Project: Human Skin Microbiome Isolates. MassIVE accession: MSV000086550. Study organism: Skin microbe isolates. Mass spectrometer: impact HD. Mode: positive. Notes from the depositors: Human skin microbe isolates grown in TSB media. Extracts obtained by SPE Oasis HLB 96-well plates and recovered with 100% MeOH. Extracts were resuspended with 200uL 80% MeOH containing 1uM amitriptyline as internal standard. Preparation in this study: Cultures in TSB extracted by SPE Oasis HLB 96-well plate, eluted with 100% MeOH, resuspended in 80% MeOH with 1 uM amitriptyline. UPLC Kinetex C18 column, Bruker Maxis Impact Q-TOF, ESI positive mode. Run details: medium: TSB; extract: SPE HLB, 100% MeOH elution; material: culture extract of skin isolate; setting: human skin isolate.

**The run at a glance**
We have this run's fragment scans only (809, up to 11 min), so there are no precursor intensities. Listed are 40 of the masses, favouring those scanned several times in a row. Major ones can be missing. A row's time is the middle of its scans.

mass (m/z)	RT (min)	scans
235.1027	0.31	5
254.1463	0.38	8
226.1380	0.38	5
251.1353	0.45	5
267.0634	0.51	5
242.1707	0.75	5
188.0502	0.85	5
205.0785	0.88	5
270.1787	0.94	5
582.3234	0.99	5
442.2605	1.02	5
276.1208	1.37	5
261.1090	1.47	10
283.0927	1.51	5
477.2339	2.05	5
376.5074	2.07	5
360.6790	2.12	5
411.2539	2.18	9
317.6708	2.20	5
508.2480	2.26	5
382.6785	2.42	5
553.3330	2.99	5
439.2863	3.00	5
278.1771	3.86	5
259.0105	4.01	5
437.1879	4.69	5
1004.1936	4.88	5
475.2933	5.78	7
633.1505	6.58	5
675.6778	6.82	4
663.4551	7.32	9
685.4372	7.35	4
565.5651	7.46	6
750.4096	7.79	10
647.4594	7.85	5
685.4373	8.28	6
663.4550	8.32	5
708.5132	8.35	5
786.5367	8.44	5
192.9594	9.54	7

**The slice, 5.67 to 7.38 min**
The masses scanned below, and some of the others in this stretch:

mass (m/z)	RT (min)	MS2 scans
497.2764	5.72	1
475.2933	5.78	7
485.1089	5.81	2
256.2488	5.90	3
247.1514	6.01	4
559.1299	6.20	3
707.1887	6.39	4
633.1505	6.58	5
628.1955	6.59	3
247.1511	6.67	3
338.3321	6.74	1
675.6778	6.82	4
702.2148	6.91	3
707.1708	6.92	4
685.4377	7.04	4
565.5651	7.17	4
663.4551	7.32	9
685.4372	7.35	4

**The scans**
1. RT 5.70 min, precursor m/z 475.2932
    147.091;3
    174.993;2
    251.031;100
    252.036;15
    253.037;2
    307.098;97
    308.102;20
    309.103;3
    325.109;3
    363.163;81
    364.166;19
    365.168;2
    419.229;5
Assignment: Tentative composition C26H35N8O+. Another ion of the same compound would help confirm this. Much of the strong signal is not assigned to this ion.

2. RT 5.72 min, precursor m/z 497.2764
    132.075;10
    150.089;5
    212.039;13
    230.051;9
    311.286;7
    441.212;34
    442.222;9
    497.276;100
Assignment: Tentative composition C26H34N8NaO+. This scan alone may not settle the call. (p = 0.78).
Peak formulas, by exact mass: 150.089: C7H13NNaO+; 441.212: C22H26N8NaO+ loss of C4H8; 497.276: C26H34N8NaO+ (precursor)

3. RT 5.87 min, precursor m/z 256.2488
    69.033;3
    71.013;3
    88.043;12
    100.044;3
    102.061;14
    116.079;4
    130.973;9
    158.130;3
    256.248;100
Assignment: Formula: undetermined. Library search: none.

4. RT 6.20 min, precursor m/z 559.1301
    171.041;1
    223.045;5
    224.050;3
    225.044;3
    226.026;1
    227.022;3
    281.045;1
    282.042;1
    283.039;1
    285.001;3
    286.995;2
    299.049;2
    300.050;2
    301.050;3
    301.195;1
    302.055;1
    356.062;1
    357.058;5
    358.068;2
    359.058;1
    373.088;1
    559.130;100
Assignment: Tentative composition C26H25ClN6NaO3S+. This scan alone may not settle the call. (p = 0.69).
Peak formulas, by exact mass: 356.062: C18H15ClN3OS+; 559.130: C26H25ClN6NaO3S+ (precursor)
Candidates for C26H25ClN6O3S [M+Na]+, with the chance of each: N#CCCN(C1CCCC1)S(=O)(=O)c1ccc(Nc2ncc3c(n2)-c2ccc(Cl)cc2NC(=O)C3)cc1: 0.08; [C-]#[N+]CCN(C1CCCC1)S(=O)(=O)c1ccc(Nc2ncc3c(n2)-c2ccc(Cl)cc2NC(=O)C3)cc1: 0.03; something else: 0.89

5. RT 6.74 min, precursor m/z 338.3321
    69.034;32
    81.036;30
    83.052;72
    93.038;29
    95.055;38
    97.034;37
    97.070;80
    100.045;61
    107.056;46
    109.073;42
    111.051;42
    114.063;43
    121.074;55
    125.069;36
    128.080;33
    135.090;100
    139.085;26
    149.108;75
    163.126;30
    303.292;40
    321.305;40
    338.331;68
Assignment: Neutral losses: NH3 to 321.305. Formula: undetermined. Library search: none.

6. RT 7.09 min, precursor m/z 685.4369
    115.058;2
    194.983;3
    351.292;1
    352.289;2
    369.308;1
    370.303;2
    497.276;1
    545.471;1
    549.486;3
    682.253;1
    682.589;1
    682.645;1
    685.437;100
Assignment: Composition C42H63NaO4P+; not identified further. Another ion of the same compound would help confirm this.

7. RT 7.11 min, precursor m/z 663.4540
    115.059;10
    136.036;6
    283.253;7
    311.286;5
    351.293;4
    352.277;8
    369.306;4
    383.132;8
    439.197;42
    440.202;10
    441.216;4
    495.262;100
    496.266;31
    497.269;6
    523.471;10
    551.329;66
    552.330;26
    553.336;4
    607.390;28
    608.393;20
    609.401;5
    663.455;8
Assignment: Composition C42H64O4P+; not identified further. This scan alone may not settle the call.

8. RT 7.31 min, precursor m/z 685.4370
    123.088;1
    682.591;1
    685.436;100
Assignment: Composition C42H63NaO4P+; not identified further. Another ion of the same compound would help confirm this.

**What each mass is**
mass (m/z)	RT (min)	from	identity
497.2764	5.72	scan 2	tentatively C26H34N8NaO+
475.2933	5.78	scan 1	tentatively C26H35N8O+ (the spectrum may be mixed)
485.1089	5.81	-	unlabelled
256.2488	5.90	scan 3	unlabelled
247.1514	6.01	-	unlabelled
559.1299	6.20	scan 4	tentatively C26H25ClN6NaO3S+
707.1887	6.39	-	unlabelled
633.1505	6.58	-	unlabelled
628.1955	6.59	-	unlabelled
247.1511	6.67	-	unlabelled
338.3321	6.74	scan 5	unlabelled
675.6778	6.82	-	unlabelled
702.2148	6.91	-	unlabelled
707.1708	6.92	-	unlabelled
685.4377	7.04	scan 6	probably C42H63NaO4P+
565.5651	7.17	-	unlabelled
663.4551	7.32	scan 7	probably C42H64O4P+
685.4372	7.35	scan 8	probably C42H63NaO4P+